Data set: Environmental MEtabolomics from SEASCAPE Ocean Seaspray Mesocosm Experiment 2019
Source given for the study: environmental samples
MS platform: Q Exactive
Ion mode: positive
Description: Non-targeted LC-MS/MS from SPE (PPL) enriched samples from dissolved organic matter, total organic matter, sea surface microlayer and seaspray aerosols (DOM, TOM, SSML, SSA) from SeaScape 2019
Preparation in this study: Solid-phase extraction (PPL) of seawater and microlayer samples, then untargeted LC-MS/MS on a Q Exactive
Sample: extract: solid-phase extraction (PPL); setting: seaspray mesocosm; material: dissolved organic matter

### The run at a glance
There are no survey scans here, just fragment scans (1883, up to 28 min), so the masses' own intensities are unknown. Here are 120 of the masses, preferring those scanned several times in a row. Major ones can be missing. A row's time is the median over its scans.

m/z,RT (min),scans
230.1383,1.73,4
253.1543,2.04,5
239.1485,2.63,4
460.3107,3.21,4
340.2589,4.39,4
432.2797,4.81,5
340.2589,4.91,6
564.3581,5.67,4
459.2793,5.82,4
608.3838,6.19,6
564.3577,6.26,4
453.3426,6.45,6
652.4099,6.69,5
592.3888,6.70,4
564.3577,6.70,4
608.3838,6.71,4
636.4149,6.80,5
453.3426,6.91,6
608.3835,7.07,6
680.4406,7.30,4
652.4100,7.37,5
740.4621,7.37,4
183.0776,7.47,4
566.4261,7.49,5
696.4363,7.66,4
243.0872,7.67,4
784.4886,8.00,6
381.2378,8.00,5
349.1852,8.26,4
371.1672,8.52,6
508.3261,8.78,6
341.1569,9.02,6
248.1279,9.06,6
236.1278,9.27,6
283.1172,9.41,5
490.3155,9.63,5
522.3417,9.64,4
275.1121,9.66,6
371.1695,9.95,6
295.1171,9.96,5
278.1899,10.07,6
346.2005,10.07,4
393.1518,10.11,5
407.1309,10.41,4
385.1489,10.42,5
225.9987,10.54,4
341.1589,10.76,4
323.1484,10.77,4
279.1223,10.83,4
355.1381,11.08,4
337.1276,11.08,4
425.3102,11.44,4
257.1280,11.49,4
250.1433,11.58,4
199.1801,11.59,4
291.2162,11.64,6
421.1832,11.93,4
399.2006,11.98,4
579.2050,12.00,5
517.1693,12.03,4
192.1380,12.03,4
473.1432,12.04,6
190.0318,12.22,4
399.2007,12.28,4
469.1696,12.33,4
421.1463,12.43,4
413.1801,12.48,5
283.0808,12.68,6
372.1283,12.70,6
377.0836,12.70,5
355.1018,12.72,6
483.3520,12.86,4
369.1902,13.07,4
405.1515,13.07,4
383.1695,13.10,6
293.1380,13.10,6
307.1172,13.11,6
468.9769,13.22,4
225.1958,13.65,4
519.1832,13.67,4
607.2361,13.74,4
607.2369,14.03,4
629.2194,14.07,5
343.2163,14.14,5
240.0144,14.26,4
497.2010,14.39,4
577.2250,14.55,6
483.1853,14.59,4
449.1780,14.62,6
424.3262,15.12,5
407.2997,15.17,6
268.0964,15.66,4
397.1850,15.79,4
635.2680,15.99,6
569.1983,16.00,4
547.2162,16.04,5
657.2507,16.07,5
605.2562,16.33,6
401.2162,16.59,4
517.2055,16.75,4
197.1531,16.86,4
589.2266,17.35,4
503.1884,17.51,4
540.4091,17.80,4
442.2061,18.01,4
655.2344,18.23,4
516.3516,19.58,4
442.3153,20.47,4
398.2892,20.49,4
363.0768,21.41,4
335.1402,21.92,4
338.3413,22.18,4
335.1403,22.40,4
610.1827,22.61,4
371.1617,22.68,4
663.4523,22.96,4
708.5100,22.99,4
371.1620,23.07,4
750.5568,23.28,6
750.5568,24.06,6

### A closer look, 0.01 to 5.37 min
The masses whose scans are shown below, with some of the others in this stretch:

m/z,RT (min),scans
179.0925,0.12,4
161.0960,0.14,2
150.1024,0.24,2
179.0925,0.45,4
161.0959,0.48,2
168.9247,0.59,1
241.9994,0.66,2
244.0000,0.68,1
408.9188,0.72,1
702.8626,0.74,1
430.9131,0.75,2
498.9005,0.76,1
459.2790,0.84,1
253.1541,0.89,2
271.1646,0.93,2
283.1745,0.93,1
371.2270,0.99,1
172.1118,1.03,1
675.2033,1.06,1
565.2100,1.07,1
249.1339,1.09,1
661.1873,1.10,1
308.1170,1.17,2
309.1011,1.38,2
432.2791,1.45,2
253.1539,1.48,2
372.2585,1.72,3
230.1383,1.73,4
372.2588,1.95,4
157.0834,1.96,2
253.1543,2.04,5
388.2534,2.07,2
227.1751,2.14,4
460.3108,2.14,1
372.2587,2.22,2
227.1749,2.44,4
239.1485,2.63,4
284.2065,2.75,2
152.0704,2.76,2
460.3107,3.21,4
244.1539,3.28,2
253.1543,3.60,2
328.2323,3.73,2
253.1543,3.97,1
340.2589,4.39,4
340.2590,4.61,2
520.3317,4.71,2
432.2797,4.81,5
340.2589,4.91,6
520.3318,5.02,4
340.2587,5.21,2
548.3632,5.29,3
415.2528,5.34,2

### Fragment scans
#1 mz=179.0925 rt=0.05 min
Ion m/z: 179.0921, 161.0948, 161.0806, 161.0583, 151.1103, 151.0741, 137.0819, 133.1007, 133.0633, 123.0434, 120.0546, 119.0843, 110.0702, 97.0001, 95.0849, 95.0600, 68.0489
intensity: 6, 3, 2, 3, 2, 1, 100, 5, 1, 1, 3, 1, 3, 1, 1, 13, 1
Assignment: C8H11N4O+; most likely C8H10N4O as [M+H]+. No structure assigned.
Assigned peaks: 179.0921: precursor; 137.0819: C6H9N4+ (loss of C2H2O); 95.0600: C5H7N2+ (loss of C3H4N2O)

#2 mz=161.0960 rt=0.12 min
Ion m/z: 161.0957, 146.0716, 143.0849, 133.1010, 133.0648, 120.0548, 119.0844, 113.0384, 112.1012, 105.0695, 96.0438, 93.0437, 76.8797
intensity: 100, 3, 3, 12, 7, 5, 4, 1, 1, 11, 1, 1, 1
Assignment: The ion is C11H13O+. Possibly formed in the source.
Assigned peaks: 161.0957: precursor; 146.0716: C10H10O+•; 143.0849: C11H11+ (loss of H2O); 133.1010: C10H13+ (loss of CO); 133.0648: C9H9O+ (loss of C2H4); 119.0844: C9H11+ (loss of C2H2O); 113.0384: C9H5+; 105.0695: C8H9+ (loss of C3H4O)

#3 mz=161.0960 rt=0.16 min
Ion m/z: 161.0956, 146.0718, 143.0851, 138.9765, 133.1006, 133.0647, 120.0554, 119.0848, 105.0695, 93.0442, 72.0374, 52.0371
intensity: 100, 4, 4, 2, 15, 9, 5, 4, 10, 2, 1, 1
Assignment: The ion is C11H13O+. Possibly formed in the source.
Assigned peaks: 161.0956: precursor; 146.0718: C10H10O+•; 143.0851: C11H11+ (loss of H2O); 133.1006: C10H13+ (loss of CO); 133.0647: C9H9O+ (loss of C2H4); 119.0848: C9H11+ (loss of C2H2O); 105.0695: C8H9+ (loss of C3H4O)

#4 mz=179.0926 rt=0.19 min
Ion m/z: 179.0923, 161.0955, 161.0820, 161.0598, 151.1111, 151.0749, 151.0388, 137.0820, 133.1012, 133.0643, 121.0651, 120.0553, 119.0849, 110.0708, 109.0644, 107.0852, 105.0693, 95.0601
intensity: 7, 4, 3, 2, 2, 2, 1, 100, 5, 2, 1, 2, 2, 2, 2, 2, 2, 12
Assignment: Best ion formula, uncertain: C8H11N4O+.
Assigned peaks: 179.0923: precursor; 137.0820: C6H9N4+ (loss of C2H2O); 95.0601: C5H7N2+ (loss of C3H4N2O)

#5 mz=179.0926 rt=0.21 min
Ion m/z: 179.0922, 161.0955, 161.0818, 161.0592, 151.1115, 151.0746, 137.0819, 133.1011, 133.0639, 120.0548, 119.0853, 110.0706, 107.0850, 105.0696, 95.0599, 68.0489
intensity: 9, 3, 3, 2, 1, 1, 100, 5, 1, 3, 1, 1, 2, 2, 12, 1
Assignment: The ion is C8H11N4O+.
Assigned peaks: 179.0922: precursor; 137.0819: C6H9N4+ (loss of C2H2O); 95.0599: C5H7N2+ (loss of C3H4N2O)

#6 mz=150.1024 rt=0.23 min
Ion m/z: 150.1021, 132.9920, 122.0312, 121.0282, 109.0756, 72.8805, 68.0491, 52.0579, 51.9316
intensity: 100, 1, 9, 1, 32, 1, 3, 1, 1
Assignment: The ion is C8H12N3+.
Assigned peaks: 150.1021: precursor; 109.0756: C6H9N2+ (loss of C2H3N); 68.0491: C4H6N+ (loss of C4H6N2)

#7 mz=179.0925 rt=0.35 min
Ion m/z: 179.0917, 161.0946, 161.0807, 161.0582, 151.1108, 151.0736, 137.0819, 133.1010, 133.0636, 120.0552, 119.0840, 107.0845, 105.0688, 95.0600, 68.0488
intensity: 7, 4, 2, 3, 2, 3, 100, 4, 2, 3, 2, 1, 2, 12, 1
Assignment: The ion is C8H11N4O+.
Assigned peaks: 179.0917: precursor; 137.0819: C6H9N4+ (loss of C2H2O); 95.0600: C5H7N2+ (loss of C3H4N2O)

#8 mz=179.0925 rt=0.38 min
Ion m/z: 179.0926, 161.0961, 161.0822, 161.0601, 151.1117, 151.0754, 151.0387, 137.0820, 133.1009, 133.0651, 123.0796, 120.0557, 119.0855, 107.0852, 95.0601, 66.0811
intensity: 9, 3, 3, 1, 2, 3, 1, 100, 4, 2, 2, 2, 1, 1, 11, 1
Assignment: The ion is C8H11N4O+.
Assigned peaks: 179.0926: precursor; 137.0820: C6H9N4+ (loss of C2H2O); 95.0601: C5H7N2+ (loss of C3H4N2O)

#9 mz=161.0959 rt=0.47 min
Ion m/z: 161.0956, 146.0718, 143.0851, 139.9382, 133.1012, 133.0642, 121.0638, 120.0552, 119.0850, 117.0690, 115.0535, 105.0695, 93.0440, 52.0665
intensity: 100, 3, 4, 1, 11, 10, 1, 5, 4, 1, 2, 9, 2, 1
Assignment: The ion is C11H13O+. Possibly formed in the source.
Assigned peaks: 161.0956: precursor; 146.0718: C10H10O+•; 143.0851: C11H11+ (loss of H2O); 133.1012: C10H13+ (loss of CO); 133.0642: C9H9O+ (loss of C2H4); 121.0638: C8H9O+ (loss of C3H4); 119.0850: C9H11+ (loss of C2H2O); 117.0690: C9H9+ (loss of C2H4O); 115.0535: C9H7+ (loss of C2H6O); 105.0695: C8H9+ (loss of C3H4O)

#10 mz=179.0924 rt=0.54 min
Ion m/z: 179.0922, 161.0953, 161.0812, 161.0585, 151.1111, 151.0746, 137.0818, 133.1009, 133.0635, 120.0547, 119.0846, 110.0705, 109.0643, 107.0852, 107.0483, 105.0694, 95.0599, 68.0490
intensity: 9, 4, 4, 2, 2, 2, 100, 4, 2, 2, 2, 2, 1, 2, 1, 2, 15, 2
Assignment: The ion is C8H11N4O+.
Assigned peaks: 179.0922: precursor; 161.0812: C8H9N4+ (loss of H2O); 137.0818: C6H9N4+ (loss of C2H2O); 95.0599: C5H7N2+ (loss of C3H4N2O)

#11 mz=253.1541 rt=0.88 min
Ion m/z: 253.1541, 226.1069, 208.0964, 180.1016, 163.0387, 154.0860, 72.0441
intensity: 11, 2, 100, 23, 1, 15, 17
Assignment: C13H21N2O3+; most likely C13H20N2O3 as [M+H]+. No structure assigned.
Structure candidates for C13H20N2O3 [M+H]+, most likely first: COc1ccc(OC(=O)N(C)C)c(CN(C)C)c1 0.06; COc1ccc(CN(C)C)c(OC(=O)N(C)C)c1 0.04; not listed 0.90
Assigned peaks: 253.1541: precursor; 208.0964: C11H14NO3+ (loss of C2H7N); 180.1016: C10H14NO2+ (loss of C3H7NO); 154.0860: C8H12NO2+ (loss of C5H9NO); 72.0441: C3H6NO+ (loss of C10H15NO2)

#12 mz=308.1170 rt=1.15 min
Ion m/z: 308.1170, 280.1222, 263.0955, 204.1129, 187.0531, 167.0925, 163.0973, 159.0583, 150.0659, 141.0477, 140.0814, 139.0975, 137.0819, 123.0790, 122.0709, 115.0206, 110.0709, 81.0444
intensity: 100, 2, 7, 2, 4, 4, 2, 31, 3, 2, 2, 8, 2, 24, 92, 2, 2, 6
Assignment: The ion is C13H18N5O2S+.
Assigned peaks: 308.1170: precursor; 263.0955: C12H15N4OS+ (loss of CH3NO); 187.0531: C7H11N2O2S+ (loss of C6H7N3); 167.0925: C7H11N4O+ (loss of C6H7NOS); 159.0583: C6H11N2OS+ (loss of C7H7N3O); 139.0975: C6H11N4+ (loss of C7H7NO2S); 123.0790: C6H9N3+•; 122.0709: C6H8N3+ (loss of C7H10N2O2S); 81.0444: C4H5N2+

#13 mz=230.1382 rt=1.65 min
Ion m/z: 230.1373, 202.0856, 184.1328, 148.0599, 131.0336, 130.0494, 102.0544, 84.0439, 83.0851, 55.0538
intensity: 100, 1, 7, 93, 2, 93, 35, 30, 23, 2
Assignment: Level 2: C11H19NO4 | [M+H]+ | O=C(O)CCC(NC1CCCCC1)C(=O)O.
Assigned peaks: 230.1373: precursor; 184.1328: C10H18NO2+ (loss of CH2O2); 148.0599: C5H10NO4+ (*NC(CCC(=O)O)C(=O)O); 131.0336: C5H7O4+ (*C(CCC(=O)O)C(=O)O); 130.0494: C5H8NO3+ (loss of C6H12O); 102.0544: C4H8NO2+ (loss of C7H12O2); 84.0439: C4H6NO+ (loss of C7H14O3); 83.0851: C6H11+ (*C1CCCCC1); 55.0538: C4H7+ (loss of C7H13NO4)

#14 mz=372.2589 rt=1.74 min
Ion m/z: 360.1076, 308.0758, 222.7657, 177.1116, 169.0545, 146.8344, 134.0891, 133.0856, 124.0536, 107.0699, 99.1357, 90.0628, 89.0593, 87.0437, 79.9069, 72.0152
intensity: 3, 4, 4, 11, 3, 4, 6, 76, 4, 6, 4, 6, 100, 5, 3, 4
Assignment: C16H38NO8+; most likely C16H34O8 as [M+NH4]+. No structure assigned. Class: Organooxygen compounds.
Assigned peaks: 177.1116: C8H17O4+; 133.0856: C6H13O3+; 107.0699: C4H11O3+; 89.0593: C4H9O2+; 87.0437: C4H7O2+

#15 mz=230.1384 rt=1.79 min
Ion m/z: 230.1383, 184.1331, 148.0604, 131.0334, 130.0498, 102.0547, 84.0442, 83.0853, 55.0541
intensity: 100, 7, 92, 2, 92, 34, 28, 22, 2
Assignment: C11H19NO4, [M+H]+, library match (level 2). SMILES O=C(O)CCC(NC1CCCCC1)C(=O)O.
Assigned peaks: 230.1383: precursor; 184.1331: C10H18NO2+ (loss of CH2O2); 148.0604: C5H10NO4+ (*NC(CCC(=O)O)C(=O)O); 131.0334: C5H7O4+ (*C(CCC(=O)O)C(=O)O); 130.0498: C5H8NO3+ (loss of C6H12O); 102.0547: C4H8NO2+ (loss of C7H12O2); 84.0442: C4H6NO+ (loss of C7H14O3); 83.0853: C6H11+ (*C1CCCCC1); 55.0541: C4H7+ (loss of C7H13NO4)

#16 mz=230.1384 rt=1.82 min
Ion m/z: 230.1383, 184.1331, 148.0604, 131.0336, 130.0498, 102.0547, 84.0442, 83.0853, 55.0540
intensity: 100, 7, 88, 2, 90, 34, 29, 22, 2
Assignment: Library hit: O=C(O)CCC(NC1CCCCC1)C(=O)O; C11H19NO4; [M+H]+.
Assigned peaks: 230.1383: precursor; 184.1331: C10H18NO2+ (loss of CH2O2); 148.0604: C5H10NO4+ (*NC(CCC(=O)O)C(=O)O); 131.0336: C5H7O4+ (*C(CCC(=O)O)C(=O)O); 130.0498: C5H8NO3+ (loss of C6H12O); 102.0547: C4H8NO2+ (loss of C7H12O2); 84.0442: C4H6NO+ (loss of C7H14O3); 83.0853: C6H11+ (*C1CCCCC1); 55.0540: C4H7+ (loss of C7H13NO4)

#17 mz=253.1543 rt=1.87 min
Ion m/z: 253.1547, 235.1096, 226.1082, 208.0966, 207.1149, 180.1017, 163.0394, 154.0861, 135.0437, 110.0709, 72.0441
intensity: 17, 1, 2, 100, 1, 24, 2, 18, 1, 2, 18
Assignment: C13H21N2O3+; most likely C13H20N2O3 as [M+H]+. No structure assigned.
Structure candidates for C13H20N2O3 [M+H]+, most likely first: COc1ccc(OC(=O)N(C)C)c(CN(C)C)c1 0.06; COc1ccc(CN(C)C)c(OC(=O)N(C)C)c1 0.04; not listed 0.90
Assigned peaks: 253.1547: precursor; 208.0966: C11H14NO3+ (loss of C2H7N); 180.1017: C10H14NO2+ (loss of C3H7NO); 154.0861: C8H12NO2+ (loss of C5H9NO); 72.0441: C3H6NO+ (loss of C10H15NO2)

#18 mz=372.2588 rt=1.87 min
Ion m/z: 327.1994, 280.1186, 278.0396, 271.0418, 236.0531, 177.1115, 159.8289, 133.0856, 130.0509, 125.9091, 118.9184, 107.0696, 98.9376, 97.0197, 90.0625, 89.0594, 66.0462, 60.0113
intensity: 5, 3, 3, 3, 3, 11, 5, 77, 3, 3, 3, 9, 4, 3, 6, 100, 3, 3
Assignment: C16H38NO8+; most likely C16H34O8 as [M+NH4]+. No structure assigned.
Assigned peaks: 327.1994: C14H31O8+ (loss of C2H7N); 177.1115: C8H17O4+; 133.0856: C6H13O3+; 107.0696: C4H11O3+; 89.0594: C4H9O2+

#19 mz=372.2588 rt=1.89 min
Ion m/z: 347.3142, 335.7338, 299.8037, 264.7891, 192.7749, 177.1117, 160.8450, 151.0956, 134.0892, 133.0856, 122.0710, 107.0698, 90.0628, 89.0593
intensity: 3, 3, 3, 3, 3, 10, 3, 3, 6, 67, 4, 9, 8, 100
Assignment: C16H38NO8+; most likely C16H34O8 as [M+NH4]+. No structure assigned.
Assigned peaks: 177.1117: C8H17O4+; 133.0856: C6H13O3+; 107.0698: C4H11O3+; 89.0593: C4H9O2+

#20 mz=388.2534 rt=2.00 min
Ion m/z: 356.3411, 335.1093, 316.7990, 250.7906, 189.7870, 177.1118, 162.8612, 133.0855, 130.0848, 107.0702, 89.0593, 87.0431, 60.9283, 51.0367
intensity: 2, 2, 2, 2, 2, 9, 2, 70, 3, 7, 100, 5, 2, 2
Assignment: [M+NH4]+ of C16H34O9: Octaethylene glycol, OCCOCCOCCOCCOCCOCCOCCOCCO.
Structure candidates for C16H34O9 [M+NH4]+, most likely first: Octaethylene glycol, OCCOCCOCCOCCOCCOCCOCCOCCO 0.91; not listed 0.09
Assigned peaks: 177.1118: C8H17O4+ (*CCOCCOCCOCCO); 133.0855: C6H13O3+ (*CCOCCOCCO); 107.0702: C4H11O3+ (*OCCOCCO); 89.0593: C4H9O2+ (*CCOCCO); 87.0431: C4H7O2+

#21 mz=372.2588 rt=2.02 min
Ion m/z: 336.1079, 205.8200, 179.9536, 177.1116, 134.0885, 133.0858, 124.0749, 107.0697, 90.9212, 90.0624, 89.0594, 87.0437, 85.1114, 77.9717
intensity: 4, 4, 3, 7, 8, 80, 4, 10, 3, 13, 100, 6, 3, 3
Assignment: C16H38NO8+; most likely C16H34O8 as [M+NH4]+. No structure assigned.
Assigned peaks: 177.1116: C8H17O4+; 133.0858: C6H13O3+; 107.0697: C4H11O3+; 89.0594: C4H9O2+; 87.0437: C4H7O2+

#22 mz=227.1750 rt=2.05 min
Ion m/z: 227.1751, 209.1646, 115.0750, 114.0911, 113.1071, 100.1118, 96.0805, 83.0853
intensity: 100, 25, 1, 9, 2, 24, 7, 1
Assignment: The ion is C12H23N2O2+.
Assigned peaks: 227.1751: precursor; 209.1646: C12H21N2O+ (loss of H2O); 114.0911: C6H12NO+ (loss of C6H11NO); 113.1071: C6H13N2+ (loss of C6H10O2); 100.1118: C6H14N+ (loss of C6H9NO2); 96.0805: C6H10N+ (loss of C6H13NO2)

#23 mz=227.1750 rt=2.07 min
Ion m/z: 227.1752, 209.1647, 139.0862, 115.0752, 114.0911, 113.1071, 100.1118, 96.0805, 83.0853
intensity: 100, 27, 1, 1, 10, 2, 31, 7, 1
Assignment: The ion is C12H23N2O2+.
Assigned peaks: 227.1752: precursor; 209.1647: C12H21N2O+ (loss of H2O); 114.0911: C6H12NO+ (loss of C6H11NO); 113.1071: C6H13N2+ (loss of C6H10O2); 100.1118: C6H14N+ (loss of C6H9NO2); 96.0805: C6H10N+ (loss of C6H13NO2)

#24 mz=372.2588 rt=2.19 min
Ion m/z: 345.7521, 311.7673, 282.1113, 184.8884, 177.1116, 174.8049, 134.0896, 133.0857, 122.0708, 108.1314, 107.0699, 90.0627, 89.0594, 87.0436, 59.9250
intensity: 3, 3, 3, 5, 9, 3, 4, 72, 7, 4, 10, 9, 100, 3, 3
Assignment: C16H38NO8+; most likely C16H34O8 as [M+NH4]+. No structure assigned.
Assigned peaks: 177.1116: C8H17O4+; 133.0857: C6H13O3+; 107.0699: C4H11O3+; 89.0594: C4H9O2+

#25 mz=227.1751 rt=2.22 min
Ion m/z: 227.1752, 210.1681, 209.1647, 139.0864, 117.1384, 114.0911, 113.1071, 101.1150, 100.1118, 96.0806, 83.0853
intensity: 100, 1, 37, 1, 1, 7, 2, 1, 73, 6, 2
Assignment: The ion is C12H23N2O2+.
Assigned peaks: 227.1752: precursor; 209.1647: C12H21N2O+ (loss of H2O); 114.0911: C6H12NO+ (loss of C6H11NO); 100.1118: C6H14N+ (loss of C6H9NO2); 96.0806: C6H10N+ (loss of C6H13NO2)

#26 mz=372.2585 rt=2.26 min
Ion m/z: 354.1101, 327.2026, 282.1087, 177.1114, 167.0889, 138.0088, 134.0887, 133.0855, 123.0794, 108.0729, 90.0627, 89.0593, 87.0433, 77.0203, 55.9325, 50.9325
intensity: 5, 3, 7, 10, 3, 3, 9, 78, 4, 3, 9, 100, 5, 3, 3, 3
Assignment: C16H38NO8+; most likely C16H34O8 as [M+NH4]+. No structure assigned.
Assigned peaks: 177.1114: C8H17O4+; 133.0855: C6H13O3+; 89.0593: C4H9O2+; 87.0433: C4H7O2+

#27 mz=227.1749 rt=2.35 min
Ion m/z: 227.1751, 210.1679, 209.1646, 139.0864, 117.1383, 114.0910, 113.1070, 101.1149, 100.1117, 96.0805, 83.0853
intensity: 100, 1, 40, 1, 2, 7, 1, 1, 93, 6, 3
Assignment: The ion is C12H23N2O2+.
Assigned peaks: 227.1751: precursor; 209.1646: C12H21N2O+ (loss of H2O); 114.0910: C6H12NO+ (loss of C6H11NO); 100.1117: C6H14N+ (loss of C6H9NO2); 96.0805: C6H10N+ (loss of C6H13NO2)

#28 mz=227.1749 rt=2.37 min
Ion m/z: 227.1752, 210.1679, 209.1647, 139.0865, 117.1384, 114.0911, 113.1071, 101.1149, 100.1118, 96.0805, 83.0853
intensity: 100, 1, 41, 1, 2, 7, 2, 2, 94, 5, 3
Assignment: The ion is C12H23N2O2+.
Assigned peaks: 227.1752: precursor; 209.1647: C12H21N2O+ (loss of H2O); 114.0911: C6H12NO+ (loss of C6H11NO); 100.1118: C6H14N+ (loss of C6H9NO2); 96.0805: C6H10N+ (loss of C6H13NO2)

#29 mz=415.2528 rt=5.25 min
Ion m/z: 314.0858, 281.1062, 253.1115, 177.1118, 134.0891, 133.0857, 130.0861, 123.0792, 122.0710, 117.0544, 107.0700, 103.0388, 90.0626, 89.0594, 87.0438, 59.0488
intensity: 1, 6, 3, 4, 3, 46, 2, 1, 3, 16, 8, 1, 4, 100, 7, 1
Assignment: Likely Nonaethylene glycol, OCCOCCOCCOCCOCCOCCOCCOCCOCCO (C18H38O10, [M+H]+).
Structure candidates for C18H38O10 [M+H]+, most likely first: Nonaethylene glycol, OCCOCCOCCOCCOCCOCCOCCOCCOCCO 0.81; not listed 0.19
Assigned peaks: 177.1118: C8H17O4+ (*CCOCCOCCOCCO); 133.0857: C6H13O3+ (*CCOCCOCCO); 117.0544: C5H9O3+; 107.0700: C4H11O3+ (*OCCOCCO); 89.0594: C4H9O2+ (*CCOCCO); 87.0438: C4H7O2+

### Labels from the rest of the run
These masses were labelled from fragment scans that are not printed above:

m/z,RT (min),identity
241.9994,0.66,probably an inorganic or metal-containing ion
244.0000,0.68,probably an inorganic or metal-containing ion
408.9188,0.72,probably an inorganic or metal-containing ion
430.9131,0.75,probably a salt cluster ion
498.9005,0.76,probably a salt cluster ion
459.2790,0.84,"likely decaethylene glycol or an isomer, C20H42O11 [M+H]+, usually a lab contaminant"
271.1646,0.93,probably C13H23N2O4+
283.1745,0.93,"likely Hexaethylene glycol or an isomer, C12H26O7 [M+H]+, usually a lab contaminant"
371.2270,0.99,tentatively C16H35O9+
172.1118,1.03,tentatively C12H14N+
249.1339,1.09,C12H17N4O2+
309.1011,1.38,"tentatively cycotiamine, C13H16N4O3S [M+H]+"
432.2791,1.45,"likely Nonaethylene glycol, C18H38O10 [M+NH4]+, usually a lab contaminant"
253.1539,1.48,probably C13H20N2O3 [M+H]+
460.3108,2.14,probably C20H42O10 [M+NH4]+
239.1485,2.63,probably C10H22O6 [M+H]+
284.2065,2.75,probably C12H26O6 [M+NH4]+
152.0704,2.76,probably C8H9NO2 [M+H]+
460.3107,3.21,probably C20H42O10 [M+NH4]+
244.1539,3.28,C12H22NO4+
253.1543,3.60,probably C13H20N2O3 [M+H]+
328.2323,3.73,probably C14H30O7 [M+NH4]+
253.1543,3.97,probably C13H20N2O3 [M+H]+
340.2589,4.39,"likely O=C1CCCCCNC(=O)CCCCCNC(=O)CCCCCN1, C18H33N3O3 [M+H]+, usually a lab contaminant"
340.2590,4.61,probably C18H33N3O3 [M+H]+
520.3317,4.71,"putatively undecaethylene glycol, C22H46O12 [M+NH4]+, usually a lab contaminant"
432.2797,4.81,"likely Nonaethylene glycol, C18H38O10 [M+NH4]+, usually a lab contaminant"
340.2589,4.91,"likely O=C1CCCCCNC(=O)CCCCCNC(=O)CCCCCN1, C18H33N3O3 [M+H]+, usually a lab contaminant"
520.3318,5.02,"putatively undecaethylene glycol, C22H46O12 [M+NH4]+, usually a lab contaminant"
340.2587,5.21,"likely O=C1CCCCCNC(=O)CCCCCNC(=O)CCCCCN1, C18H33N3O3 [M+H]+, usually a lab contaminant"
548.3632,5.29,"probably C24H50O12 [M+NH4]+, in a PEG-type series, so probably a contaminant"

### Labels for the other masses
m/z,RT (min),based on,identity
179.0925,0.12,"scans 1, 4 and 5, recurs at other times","probably C8H10N4O [M+H]+ (perhaps background, or a peak's tail)"
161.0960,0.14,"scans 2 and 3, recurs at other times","C11H13O+ (perhaps background, or a peak's tail)"
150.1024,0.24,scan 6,C8H12N3+
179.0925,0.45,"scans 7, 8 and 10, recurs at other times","C8H11N4O+ (perhaps background, or a peak's tail)"
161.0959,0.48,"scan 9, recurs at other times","C11H13O+ (perhaps background, or a peak's tail)"
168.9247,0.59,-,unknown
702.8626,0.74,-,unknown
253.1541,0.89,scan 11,probably C13H20N2O3 [M+H]+
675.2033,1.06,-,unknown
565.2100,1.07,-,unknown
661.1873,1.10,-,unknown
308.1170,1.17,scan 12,C13H18N5O2S+
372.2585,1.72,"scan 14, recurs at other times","probably C16H34O8 [M+NH4]+ (perhaps background, or a peak's tail)"
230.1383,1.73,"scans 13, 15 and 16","putatively O=C(O)CCC(NC1CCCCC1)C(=O)O, C11H19NO4 [M+H]+"
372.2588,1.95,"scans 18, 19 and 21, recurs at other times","probably C16H34O8 [M+NH4]+ (perhaps background, or a peak's tail)"
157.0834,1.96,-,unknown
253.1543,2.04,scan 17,probably C13H20N2O3 [M+H]+
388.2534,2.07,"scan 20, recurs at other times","Octaethylene glycol, C16H34O9 [M+NH4]+, usually a lab contaminant (perhaps background, or a peak's tail)"
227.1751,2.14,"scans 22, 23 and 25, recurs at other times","C12H23N2O2+ (perhaps background, or a peak's tail)"
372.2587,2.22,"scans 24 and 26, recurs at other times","probably C16H34O8 [M+NH4]+ (perhaps background, or a peak's tail)"
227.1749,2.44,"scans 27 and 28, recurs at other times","C12H23N2O2+ (perhaps background, or a peak's tail)"
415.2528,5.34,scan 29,"likely Nonaethylene glycol, C18H38O10 [M+H]+, usually a lab contaminant"